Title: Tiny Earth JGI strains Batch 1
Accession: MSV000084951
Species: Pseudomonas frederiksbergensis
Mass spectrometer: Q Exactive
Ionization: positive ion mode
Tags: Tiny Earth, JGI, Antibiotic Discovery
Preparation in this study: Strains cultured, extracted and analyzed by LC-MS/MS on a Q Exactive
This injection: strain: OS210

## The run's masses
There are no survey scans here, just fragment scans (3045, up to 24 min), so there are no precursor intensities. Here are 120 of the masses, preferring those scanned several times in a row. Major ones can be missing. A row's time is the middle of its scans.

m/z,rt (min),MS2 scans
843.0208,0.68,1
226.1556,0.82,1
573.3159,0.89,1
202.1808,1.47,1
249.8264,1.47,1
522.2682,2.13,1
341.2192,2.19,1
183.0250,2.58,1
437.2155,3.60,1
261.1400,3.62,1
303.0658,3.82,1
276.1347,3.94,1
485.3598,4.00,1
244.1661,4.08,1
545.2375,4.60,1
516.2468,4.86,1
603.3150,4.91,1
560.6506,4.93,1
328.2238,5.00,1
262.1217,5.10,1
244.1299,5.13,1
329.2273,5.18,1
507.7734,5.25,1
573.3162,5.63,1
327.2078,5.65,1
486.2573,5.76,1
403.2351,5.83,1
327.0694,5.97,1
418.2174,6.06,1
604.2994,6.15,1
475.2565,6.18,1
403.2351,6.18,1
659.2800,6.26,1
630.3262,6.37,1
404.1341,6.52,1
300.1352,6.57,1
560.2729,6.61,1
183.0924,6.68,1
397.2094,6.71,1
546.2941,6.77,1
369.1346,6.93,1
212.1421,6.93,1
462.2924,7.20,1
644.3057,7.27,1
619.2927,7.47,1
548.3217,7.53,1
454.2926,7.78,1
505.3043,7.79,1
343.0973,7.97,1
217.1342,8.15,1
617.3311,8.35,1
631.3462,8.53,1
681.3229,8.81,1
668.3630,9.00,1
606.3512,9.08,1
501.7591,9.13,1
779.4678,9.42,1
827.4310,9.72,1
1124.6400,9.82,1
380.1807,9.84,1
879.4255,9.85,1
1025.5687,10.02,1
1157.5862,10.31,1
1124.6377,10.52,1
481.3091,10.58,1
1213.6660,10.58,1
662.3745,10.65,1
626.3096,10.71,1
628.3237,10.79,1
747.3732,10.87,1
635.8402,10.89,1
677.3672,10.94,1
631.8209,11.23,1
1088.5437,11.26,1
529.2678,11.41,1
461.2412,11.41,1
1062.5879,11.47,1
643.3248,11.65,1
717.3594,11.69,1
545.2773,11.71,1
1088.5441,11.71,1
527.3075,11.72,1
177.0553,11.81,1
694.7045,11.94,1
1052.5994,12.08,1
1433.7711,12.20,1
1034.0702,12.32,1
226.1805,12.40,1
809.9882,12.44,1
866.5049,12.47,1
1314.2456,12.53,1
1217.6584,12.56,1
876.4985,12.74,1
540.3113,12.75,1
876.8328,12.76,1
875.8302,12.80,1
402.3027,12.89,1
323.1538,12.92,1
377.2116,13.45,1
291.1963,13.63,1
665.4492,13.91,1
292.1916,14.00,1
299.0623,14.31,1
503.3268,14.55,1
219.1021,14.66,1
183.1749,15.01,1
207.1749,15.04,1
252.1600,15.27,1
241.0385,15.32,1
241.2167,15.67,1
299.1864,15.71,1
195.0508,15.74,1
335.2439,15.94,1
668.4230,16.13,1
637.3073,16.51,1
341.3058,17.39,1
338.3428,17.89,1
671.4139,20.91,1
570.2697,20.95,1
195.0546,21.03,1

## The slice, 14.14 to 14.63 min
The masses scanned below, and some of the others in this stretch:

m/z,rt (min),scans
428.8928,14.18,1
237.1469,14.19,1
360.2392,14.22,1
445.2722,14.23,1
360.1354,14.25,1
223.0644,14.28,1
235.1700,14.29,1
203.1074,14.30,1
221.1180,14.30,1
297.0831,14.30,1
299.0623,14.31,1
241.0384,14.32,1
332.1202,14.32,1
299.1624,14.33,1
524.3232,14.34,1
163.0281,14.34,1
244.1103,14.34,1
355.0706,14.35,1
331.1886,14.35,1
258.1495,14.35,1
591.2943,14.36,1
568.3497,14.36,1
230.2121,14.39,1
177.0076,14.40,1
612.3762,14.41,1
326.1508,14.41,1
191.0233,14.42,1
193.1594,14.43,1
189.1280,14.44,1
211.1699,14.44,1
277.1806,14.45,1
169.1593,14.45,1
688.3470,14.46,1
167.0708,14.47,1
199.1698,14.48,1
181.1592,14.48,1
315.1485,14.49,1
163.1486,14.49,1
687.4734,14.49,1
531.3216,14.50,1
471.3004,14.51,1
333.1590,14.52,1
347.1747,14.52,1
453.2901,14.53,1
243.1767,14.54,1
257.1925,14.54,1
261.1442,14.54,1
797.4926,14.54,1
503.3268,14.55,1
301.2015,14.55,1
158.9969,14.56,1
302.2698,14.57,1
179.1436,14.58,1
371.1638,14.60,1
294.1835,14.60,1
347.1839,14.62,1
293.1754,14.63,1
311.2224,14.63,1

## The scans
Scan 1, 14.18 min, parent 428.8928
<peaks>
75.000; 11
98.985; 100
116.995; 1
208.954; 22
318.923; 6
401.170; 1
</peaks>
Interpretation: [M+H]+ of C9H15Cl6O4P, probably Tris(1,3-dichloro-2-propyl) phosphate, O=P(OC(CCl)CCl)(OC(CCl)CCl)OC(CCl)CCl.

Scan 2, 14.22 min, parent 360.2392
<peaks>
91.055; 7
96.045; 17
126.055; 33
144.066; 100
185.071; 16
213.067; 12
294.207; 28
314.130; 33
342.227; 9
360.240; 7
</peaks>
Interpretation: The ion is C18H34NO6+.
Assigned peaks: m/z 91.055 C7H7+; m/z 96.045 C5H6NO+; m/z 126.055 C6H8NO2+; m/z 144.066 C6H10NO3+; m/z 294.207 C17H28NO3+; m/z 360.240 C18H34NO6+ (precursor)

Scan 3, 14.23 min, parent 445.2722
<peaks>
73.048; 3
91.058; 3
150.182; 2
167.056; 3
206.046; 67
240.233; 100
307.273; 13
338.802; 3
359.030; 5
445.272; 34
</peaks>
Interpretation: [M+Na]+ of C20H42N2O5S; probably CCCCCCCCCCCC(=O)NCCC[N+](C)(C)CC(O)CS(=O)(=O)[O-] or a near isomer.
Assigned peaks: m/z 240.233 C15H30NO+; m/z 307.273 C17H36N2NaO+; m/z 445.272 C20H42N2NaO5S+ (precursor)

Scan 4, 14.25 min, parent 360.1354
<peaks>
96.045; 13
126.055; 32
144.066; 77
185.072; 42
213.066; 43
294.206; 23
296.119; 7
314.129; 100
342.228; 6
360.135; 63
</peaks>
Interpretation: The ion is C21H18N3O3+.
Assigned peaks: m/z 96.045 C5H6NO+; m/z 126.055 C6H8NO2+; m/z 144.066 C6H10NO3+; m/z 185.072 C11H9N2O+; m/z 213.066 C12H9N2O2+; m/z 296.119 C20H14N3+ (loss of CH2O2 + H2O); m/z 314.129 C20H16N3O+ (loss of CH2O2); m/z 360.135 C21H18N3O3+ (precursor)

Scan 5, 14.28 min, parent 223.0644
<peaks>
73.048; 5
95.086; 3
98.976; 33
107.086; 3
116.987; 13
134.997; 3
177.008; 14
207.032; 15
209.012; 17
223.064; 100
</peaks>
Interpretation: Low-mass fragments fit 107.086 C8H11+, 95.086 C7H11+. No formula scored well. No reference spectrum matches.

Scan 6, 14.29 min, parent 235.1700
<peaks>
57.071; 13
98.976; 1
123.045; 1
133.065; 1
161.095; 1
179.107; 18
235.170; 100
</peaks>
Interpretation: [M+H]+ of C15H22O2, probably 3,5-Ditert-butyl-4-hydroxybenzaldehyde, CC(C)(C)c1cc(C=O)cc(C(C)(C)C)c1O.
Assigned peaks: m/z 57.071 C4H9+ from *C(C)(C)C; m/z 133.065 C9H9O+; m/z 179.107 C11H15O2+ from *c1cc(C=O)cc(C(C)(C)C)c1O; m/z 235.170 C15H23O2+ (precursor)
Possible structures for C15H22O2 [M+H]+ (probability): 3,5-Ditert-butyl-4-hydroxybenzaldehyde, CC(C)(C)c1cc(C=O)cc(C(C)(C)C)c1O (88%); 3,5-Di-tert-butylsalicylaldehyde, CC(C)(C)c1cc(C=O)c(O)c(C(C)(C)C)c1 (6%); not listed (6%)

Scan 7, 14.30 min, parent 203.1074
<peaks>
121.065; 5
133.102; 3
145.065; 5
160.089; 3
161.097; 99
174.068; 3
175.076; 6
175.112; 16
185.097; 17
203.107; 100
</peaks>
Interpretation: The ion is C13H15O2+.
Assigned peaks: m/z 121.065 C8H9O+ (loss of C5H6O); m/z 145.065 C10H9O+ (loss of C3H6O); m/z 161.097 C11H13O+ (loss of C2H2O); m/z 175.076 C11H11O2+ (loss of C2H4); m/z 175.112 C12H15O+ (loss of CO); m/z 185.097 C13H13O+ (loss of H2O); m/z 203.107 C13H15O2+ (precursor)

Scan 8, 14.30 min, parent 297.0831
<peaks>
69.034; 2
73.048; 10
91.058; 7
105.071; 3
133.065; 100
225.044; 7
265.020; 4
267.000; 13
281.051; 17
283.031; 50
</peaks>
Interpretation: Likely metal adduct ion.

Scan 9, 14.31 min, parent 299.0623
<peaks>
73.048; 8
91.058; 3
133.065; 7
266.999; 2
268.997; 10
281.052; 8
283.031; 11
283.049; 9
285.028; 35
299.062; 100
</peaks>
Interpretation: Likely metal adduct ion.

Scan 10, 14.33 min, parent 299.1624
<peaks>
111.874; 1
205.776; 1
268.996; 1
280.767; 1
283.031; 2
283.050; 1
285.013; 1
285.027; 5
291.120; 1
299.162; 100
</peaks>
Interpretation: The ion is C17H24NaO3+. This ion alone may not settle the call.

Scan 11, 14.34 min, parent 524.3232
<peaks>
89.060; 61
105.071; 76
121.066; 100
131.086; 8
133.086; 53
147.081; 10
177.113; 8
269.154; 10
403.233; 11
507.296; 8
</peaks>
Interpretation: Ion formula probably C28H46NO8+.
Assigned peaks: m/z 105.071 C8H9+; m/z 121.066 C8H9O+; m/z 131.086 C10H11+; m/z 147.081 C10H11O+; m/z 269.154 C18H21O2+; m/z 507.296 C28H43O8+ (loss of NH3)

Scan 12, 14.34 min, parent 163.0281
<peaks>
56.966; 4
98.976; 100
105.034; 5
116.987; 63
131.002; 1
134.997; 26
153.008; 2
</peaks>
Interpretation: Likely inorganic or metal-containing ion.

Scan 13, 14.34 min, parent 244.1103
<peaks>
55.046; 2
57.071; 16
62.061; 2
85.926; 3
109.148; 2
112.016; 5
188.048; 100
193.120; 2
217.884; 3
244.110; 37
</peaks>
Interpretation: Precursor loses C4H8 to 188.048. Candidate ion formulas, none certain: C11H19NO3P+ 0.32. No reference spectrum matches.

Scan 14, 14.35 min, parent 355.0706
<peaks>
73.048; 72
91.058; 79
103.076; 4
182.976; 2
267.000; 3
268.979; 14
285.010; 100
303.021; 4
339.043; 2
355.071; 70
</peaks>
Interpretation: Likely siloxane background ion.

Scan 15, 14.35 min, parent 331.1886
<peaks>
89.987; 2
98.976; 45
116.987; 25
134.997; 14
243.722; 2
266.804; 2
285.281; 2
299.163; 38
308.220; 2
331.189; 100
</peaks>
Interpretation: Ion formula probably C18H28NaO4+. This ion alone may not settle the call.

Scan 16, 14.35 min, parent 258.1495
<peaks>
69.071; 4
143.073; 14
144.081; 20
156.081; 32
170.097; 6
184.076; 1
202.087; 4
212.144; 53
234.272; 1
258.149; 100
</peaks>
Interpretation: Likely formula C16H19NO2 ([M+H]+, ion C16H20NO2+).
Assigned peaks: m/z 69.071 C5H9+; m/z 143.073 C10H9N+•; m/z 144.081 C10H10N+; m/z 156.081 C11H10N+; m/z 170.097 C12H12N+ (loss of C4H8O2); m/z 202.087 C12H12NO2+ (loss of C4H8); m/z 212.144 C15H18N+ (loss of CH2O2); m/z 258.149 C16H20NO2+ (precursor)
Possible structures for C16H19NO2 [M+H]+ (probability): 4-methyl-2-(naphthalen-2-ylamino)pentanoic acid, CC(C)CC(Nc1ccc2ccccc2c1)C(=O)O (16%); not listed (84%)

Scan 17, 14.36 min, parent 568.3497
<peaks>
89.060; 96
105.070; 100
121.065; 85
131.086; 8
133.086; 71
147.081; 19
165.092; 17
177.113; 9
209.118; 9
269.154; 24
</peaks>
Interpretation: Likely formula C30H46O9 ([M+NH4]+, ion C30H50NO9+).
Assigned peaks: m/z 89.060 C4H9O2+; m/z 105.070 C8H9+; m/z 121.065 C8H9O+; m/z 131.086 C10H11+; m/z 133.086 C6H13O3+; m/z 147.081 C10H11O+; m/z 165.092 C10H13O2+; m/z 177.113 C8H17O4+; m/z 209.118 C12H17O3+; m/z 269.154 C18H21O2+
Possible structures for C30H46O9 [M+NH4]+ (probability): CC(c1ccccc1)c1ccc(OCCOCCOCCOCCOCCOCCOCCOCCO)cc1 (in silico) (10%); not listed (90%)

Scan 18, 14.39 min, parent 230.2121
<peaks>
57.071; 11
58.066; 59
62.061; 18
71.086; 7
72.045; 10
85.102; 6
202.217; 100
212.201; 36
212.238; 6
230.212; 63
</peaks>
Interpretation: Likely formula C13H27NO2 ([M+H]+, ion C13H28NO2+).
Assigned peaks: m/z 57.071 C4H9+; m/z 58.066 C3H8N+; m/z 62.061 C2H8NO+; m/z 71.086 C5H11+; m/z 72.045 C3H6NO+; m/z 85.102 C6H13+; m/z 202.217 C12H28NO+ (loss of CO); m/z 212.201 C13H26NO+ (loss of H2O); m/z 230.212 C13H28NO2+ (precursor)

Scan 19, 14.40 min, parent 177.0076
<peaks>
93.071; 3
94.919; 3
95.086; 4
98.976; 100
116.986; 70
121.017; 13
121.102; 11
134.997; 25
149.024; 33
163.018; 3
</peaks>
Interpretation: Probably not a sample metabolite as such: calcium adduct ion, CaC4H9O5+.

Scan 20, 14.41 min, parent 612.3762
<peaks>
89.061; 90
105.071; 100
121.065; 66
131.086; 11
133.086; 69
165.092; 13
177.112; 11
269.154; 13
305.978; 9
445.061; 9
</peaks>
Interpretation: Likely formula C32H50O10 ([M+NH4]+, ion C32H54NO10+).
Assigned peaks: m/z 89.061 C4H9O2+; m/z 105.071 C8H9+; m/z 121.065 C8H9O+; m/z 131.086 C10H11+; m/z 133.086 C6H13O3+; m/z 165.092 C10H13O2+; m/z 177.112 C8H17O4+; m/z 269.154 C18H21O2+
Possible structures for C32H50O10 [M+NH4]+ (probability): CC(c1ccccc1)c1ccc(OCCOCCOCCOCCOCCOCCOCCOCCOCCO)cc1 (in silico) (9%); OCCOCCOCCOCCOCCOCCOCCOCCOCCOc1ccccc1CCc1ccccc1 (in silico) (3%); not listed (88%)

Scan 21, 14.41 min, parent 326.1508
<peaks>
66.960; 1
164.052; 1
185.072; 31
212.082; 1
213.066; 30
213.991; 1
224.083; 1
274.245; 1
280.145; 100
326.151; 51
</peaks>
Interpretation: Likely formula C18H19N3O3 ([M+H]+, ion C18H20N3O3+).
Assigned peaks: m/z 185.072 C11H9N2O+; m/z 213.066 C12H9N2O2+; m/z 280.145 C17H18N3O+ (loss of CH2O2); m/z 326.151 C18H20N3O3+ (precursor)
Possible structures for C18H19N3O3 [M+H]+ (probability): CCC(C)C(NC(=O)c1cc2c(cn1)[nH]c1ccccc12)C(=O)O (5%); CC(C)CC(NC(=O)c1nccc2c1[nH]c1ccccc12)C(=O)O (in silico) (4%); CC(C)CC(NC(=O)c1cc2c(cn1)[nH]c1ccccc12)C(=O)O (3%); not listed (88%)

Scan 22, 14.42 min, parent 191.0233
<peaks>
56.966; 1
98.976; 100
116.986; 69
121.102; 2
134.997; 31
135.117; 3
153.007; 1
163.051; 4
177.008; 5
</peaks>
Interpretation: Probably not a sample metabolite as such: calcium adduct ion, CaC5H11O5+.

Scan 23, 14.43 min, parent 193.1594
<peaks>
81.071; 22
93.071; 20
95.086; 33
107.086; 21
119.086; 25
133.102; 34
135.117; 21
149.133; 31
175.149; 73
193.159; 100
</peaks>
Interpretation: Level 3: related to the [M+H-2H2O]+ ion of 12-Hydroxy lauric acid, O=C(O)CCCCCCCCCCCO, with +C (+12.0000 Da). (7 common, 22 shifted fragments) That gives C13H21O+.
Assigned peaks: m/z 81.071 C6H9+; m/z 93.071 C7H9+; m/z 95.086 C7H11+ (loss of C6H10O); m/z 107.086 C8H11+ (loss of C5H10O); m/z 119.086 C9H11+ (loss of C4H10O); m/z 133.102 C10H13+ (loss of C3H8O); m/z 135.117 C10H15+ (loss of C3H6O); m/z 149.133 C11H17+ (loss of C2H4O); m/z 175.149 C13H19+ (loss of H2O); m/z 193.159 C13H21O+ (precursor)

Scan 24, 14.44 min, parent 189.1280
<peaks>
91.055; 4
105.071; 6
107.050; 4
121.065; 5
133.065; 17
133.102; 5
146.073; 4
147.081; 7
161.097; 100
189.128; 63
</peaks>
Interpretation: The ion is C13H17O+.
Assigned peaks: m/z 91.055 C7H7+ (loss of C6H10O); m/z 105.071 C8H9+ (loss of C5H8O); m/z 107.050 C7H7O+ (loss of C6H10); m/z 121.065 C8H9O+ (loss of C5H8); m/z 133.065 C9H9O+ (loss of C4H8); m/z 133.102 C10H13+ (loss of C3H4O); m/z 147.081 C10H11O+ (loss of C3H6); m/z 161.097 C11H13O+ (loss of C2H4); m/z 189.128 C13H17O+ (precursor)

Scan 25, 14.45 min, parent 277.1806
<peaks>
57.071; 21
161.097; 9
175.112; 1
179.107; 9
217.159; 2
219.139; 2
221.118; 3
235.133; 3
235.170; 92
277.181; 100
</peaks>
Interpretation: [M+H]+ of C17H24O3; a weak lead is (2,6-ditert-butyl-4-formylphenyl) acetate, CC(=O)Oc1c(C(C)(C)C)cc(C=O)cc1C(C)(C)C or something close to it.
Assigned peaks: m/z 57.071 C4H9+; m/z 161.097 C11H13O+; m/z 179.107 C11H15O2+ (loss of C6H10O); m/z 235.170 C15H23O2+ (loss of C2H2O); m/z 277.181 C17H25O3+ (precursor)
Possible structures for C17H24O3 [M+H]+ (probability): (2,6-ditert-butyl-4-formylphenyl) acetate, CC(=O)Oc1c(C(C)(C)C)cc(C=O)cc1C(C)(C)C (34%); (2,4-ditert-butyl-6-formylphenyl) acetate, CC(=O)Oc1c(C=O)cc(C(C)(C)C)cc1C(C)(C)C (5%); (3,6-ditert-butyl-2-formylphenyl) acetate, CC(=O)Oc1c(C(C)(C)C)ccc(C(C)(C)C)c1C=O (3%); CC(=O)OC=C1C=C(C(C)(C)C)C(=O)C(C(C)(C)C)=C1 (3%); not listed (55%)

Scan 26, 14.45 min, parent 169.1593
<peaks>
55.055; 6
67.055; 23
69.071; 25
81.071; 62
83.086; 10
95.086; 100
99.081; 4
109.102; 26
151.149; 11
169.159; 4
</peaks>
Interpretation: Likely formula C11H20O ([M+H]+, ion C11H21O+).
Assigned peaks: m/z 55.055 C4H7+; m/z 67.055 C5H7+; m/z 69.071 C5H9+; m/z 81.071 C6H9+ (loss of C5H12O); m/z 83.086 C6H11+ (loss of C5H10O); m/z 95.086 C7H11+ (loss of C4H10O); m/z 99.081 C6H11O+ (loss of C5H10); m/z 109.102 C8H13+ (loss of C3H8O); m/z 151.149 C11H19+ (loss of H2O); m/z 169.159 C11H21O+ (precursor)
Possible structures for C11H20O [M+H]+ (probability): 10-undecen-2-one, C=CCCCCCCCC(C)=O (5%); not listed (95%)

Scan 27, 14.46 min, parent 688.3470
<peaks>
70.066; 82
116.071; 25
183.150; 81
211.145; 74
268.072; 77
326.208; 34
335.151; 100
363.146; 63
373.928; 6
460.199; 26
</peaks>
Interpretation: Ion formula probably C36H46N7O7+.
Assigned peaks: m/z 70.066 C4H8N+; m/z 116.071 C5H10NO2+; m/z 183.150 C10H19N2O+; m/z 211.145 C11H19N2O2+; m/z 268.072 C14H10N3O3+; m/z 326.208 C16H28N3O4+; m/z 363.146 C20H19N4O3+; m/z 460.199 C25H26N5O4+

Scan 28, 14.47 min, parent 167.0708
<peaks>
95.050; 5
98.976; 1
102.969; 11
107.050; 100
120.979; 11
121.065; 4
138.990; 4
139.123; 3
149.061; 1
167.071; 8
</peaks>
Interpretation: Likely formula C9H10O3 ([M+H]+, ion C9H11O3+).
Assigned peaks: m/z 95.050 C6H7O+ (loss of C3H4O2); m/z 107.050 C7H7O+ (loss of C2H4O2); m/z 121.065 C8H9O+ (loss of CH2O2); m/z 167.071 C9H11O3+ (precursor)
Possible structures for C9H10O3 [M+H]+ (probability): 3-(4-hydroxyphenyl)propionic acid, O=C(O)CCc1ccc(O)cc1 (10%); methyl 4-hydroxyphenylacetate, COC(=O)Cc1ccc(O)cc1 (4%); not listed (86%)

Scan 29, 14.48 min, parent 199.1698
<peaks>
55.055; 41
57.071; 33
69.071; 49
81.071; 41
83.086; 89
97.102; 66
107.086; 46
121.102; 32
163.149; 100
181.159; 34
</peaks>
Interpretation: The ion is C12H23O2+.
Assigned peaks: m/z 55.055 C4H7+; m/z 57.071 C4H9+; m/z 69.071 C5H9+; m/z 81.071 C6H9+; m/z 83.086 C6H11+; m/z 97.102 C7H13+; m/z 107.086 C8H11+; m/z 121.102 C9H13+; m/z 163.149 C12H19+ (loss of 2 H2O); m/z 181.159 C12H21O+ (loss of H2O)
Possible structures (probability): 5-Dodecanolide, CCCCCCCC1CCCC(=O)O1 as [M+H]+ (9%); 3-hydroxylauric acid, CCCCCCCCCC(O)CC(=O)O as [M+H-H2O]+ (6%); 12-Hydroxy lauric acid, O=C(O)CCCCCCCCCCCO as [M+H-H2O]+ (4%); not listed (81%)

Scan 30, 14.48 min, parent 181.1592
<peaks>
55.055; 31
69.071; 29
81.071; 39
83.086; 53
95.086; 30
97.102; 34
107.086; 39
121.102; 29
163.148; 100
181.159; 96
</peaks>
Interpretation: The ion is C12H21O+.
Assigned peaks: m/z 55.055 C4H7+; m/z 69.071 C5H9+; m/z 81.071 C6H9+; m/z 83.086 C6H11+ (loss of C6H10O); m/z 95.086 C7H11+ (loss of C5H10O); m/z 97.102 C7H13+ (loss of C5H8O); m/z 107.086 C8H11+ (loss of C4H10O); m/z 121.102 C9H13+ (loss of C3H8O); m/z 163.148 C12H19+ (loss of H2O); m/z 181.159 C12H21O+ (precursor)

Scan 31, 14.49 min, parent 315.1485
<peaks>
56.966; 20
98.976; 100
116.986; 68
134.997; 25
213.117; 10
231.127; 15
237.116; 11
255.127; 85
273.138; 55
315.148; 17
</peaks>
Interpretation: Probably not a sample metabolite as such: calcium adduct ion, CaC14H27O5+.

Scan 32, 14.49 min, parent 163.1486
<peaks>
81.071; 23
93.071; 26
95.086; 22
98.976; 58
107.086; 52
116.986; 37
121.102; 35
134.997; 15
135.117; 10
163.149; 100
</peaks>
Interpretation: Ion formula probably C12H19+.
Assigned peaks: m/z 81.071 C6H9+ (loss of C6H10); m/z 93.071 C7H9+ (loss of C5H10); m/z 95.086 C7H11+ (loss of C5H8); m/z 107.086 C8H11+ (loss of C4H8); m/z 121.102 C9H13+ (loss of C3H6); m/z 135.117 C10H15+ (loss of C2H4); m/z 163.149 C12H19+ (precursor)

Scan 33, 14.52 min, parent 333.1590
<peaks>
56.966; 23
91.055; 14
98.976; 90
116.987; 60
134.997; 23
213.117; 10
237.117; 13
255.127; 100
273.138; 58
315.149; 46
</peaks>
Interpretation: Precursor loses H2O to 315.149, C2H4O2 to 273.138. No formula scored well. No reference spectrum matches.

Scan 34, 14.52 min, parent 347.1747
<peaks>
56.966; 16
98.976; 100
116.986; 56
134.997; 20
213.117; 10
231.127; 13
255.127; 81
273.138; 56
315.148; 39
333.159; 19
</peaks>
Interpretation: Probably not a sample metabolite as such: calcium adduct ion, CaC15H31O6+.

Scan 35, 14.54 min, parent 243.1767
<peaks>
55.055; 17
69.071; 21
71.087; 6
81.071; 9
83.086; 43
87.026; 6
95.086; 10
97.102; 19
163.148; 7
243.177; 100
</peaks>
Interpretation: Low-mass fragments fit 97.102 C7H13+, 95.086 C7H11+, 83.086 C6H11+, 81.071 C6H9+. No formula scored well. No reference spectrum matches.

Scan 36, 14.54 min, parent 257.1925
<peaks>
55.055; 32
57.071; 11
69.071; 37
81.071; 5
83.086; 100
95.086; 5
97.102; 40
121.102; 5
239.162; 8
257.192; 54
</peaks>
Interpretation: Low-mass fragments fit 97.102 C7H13+, 95.086 C7H11+. No formula scored well. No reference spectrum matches.

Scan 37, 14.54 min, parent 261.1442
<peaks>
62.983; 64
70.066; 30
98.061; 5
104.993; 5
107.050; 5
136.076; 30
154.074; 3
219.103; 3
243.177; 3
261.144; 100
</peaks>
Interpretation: Low-mass fragments fit 98.061 C5H8NO+. No formula scored well. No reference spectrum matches.

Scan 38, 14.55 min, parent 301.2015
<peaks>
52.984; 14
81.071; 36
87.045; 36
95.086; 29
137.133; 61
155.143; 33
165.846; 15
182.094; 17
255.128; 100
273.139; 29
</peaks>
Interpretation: Precursor loses C6H10O4 to 155.143. Low-mass fragments fit 137.133 C10H17+, 95.086 C7H11+, 87.045 C4H7O2+. No formula scored well. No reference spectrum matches.

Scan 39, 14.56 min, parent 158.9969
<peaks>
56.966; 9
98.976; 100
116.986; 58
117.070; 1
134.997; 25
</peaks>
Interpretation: Likely inorganic or metal-containing ion.

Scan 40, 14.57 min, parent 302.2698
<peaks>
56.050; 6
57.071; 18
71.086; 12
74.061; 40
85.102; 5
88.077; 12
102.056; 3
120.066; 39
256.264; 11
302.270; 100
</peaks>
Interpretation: Likely formula C17H35NO3 ([M+H]+, ion C17H36NO3+).
Assigned peaks: m/z 56.050 C3H6N+; m/z 57.071 C4H9+; m/z 71.086 C5H11+; m/z 74.061 C3H8NO+; m/z 85.102 C6H13+; m/z 88.077 C4H10NO+; m/z 102.056 C4H8NO2+; m/z 120.066 C4H10NO3+; m/z 256.264 C16H34NO+ (loss of CH2O2); m/z 302.270 C17H36NO3+ (precursor)

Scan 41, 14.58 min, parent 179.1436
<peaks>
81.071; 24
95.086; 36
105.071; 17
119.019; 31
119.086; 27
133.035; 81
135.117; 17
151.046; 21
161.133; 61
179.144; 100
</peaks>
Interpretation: The ion is C12H19O+.
Assigned peaks: m/z 81.071 C6H9+ (loss of C6H10O); m/z 95.086 C7H11+ (loss of C5H8O); m/z 105.071 C8H9+ (loss of C4H10O); m/z 119.086 C9H11+ (loss of C3H8O); m/z 135.117 C10H15+ (loss of C2H4O); m/z 161.133 C12H17+ (loss of H2O); m/z 179.144 C12H19O+ (precursor)

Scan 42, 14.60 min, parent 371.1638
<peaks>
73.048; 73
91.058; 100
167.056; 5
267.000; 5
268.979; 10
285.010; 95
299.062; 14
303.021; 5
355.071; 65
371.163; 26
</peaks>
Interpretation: Likely siloxane background ion.

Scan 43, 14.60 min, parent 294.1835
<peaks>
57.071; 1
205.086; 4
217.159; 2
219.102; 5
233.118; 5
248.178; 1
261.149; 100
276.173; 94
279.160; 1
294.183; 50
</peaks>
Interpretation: Precursor loses H2O to 276.173. Candidate ion formulas, none certain: C18H25NNaO+ 0.08. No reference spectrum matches.

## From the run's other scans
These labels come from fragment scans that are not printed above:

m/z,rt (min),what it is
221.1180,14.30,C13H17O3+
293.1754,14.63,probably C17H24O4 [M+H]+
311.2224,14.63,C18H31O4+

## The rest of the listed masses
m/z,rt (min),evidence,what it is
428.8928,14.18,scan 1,"likely Tris(1,3-dichloro-2-propyl) phosphate, C9H15Cl6O4P [M+H]+, usually a lab contaminant"
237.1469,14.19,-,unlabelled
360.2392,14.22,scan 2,C18H34NO6+
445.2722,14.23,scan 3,"likely CCCCCCCCCCCC(=O)NCCC[N+](C)(C)CC(O)CS(=O)(=O)[O-] or an isomer, C20H42N2O5S [M+Na]+, usually a lab contaminant"
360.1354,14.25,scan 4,C21H18N3O3+
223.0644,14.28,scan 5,unlabelled
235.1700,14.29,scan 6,"likely 3,5-Ditert-butyl-4-hydroxybenzaldehyde, C15H22O2 [M+H]+, usually a lab contaminant"
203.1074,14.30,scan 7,C13H15O2+
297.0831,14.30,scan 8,probably a metal adduct ion
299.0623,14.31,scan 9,probably a metal adduct ion
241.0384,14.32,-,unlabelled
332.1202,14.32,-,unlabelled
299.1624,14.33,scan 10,probably C17H24NaO3+
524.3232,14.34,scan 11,tentatively C28H46NO8+
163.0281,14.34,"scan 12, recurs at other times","probably an inorganic or metal-containing ion (perhaps background, or a peak's tail)"
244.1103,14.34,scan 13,unlabelled
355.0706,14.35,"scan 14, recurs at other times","probably a siloxane background ion (perhaps background, or a peak's tail)"
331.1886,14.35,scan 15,tentatively C18H28NaO4+
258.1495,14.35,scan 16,probably C16H19NO2 [M+H]+
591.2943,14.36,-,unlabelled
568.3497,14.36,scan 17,probably C30H46O9 [M+NH4]+
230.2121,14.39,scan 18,probably C13H27NO2 [M+H]+
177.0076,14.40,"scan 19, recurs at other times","probably a calcium adduct ion (perhaps background, or a peak's tail)"
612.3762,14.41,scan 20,probably C32H50O10 [M+NH4]+
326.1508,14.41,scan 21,probably C18H19N3O3 [M+H]+
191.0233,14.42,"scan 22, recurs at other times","probably a calcium adduct ion (perhaps background, or a peak's tail)"
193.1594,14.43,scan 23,C13H21O+
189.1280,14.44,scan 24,C13H17O+
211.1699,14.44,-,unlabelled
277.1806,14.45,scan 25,"tentatively (2,6-ditert-butyl-4-formylphenyl) acetate or an isomer, C17H24O3 [M+H]+, usually a lab contaminant"
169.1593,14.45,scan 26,probably C11H20O [M+H]+
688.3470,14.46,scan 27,tentatively C36H46N7O7+
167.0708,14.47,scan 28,probably C9H10O3 [M+H]+
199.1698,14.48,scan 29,C12H23O2+
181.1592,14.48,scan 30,C12H21O+
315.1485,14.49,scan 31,probably a calcium adduct ion
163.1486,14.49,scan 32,tentatively C12H19+
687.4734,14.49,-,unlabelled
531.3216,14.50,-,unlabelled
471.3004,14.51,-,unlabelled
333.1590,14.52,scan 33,unlabelled
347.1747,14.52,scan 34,probably a calcium adduct ion
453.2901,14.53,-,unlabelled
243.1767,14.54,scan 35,unlabelled
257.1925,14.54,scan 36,unlabelled
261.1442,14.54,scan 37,unlabelled
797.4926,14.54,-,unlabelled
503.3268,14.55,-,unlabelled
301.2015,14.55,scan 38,unlabelled
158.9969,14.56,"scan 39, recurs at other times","probably an inorganic or metal-containing ion (perhaps background, or a peak's tail)"
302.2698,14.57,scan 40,probably C17H35NO3 [M+H]+
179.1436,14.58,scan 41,C12H19O+
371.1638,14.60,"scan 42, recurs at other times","probably a siloxane background ion (perhaps background, or a peak's tail)"
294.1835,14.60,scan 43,unlabelled
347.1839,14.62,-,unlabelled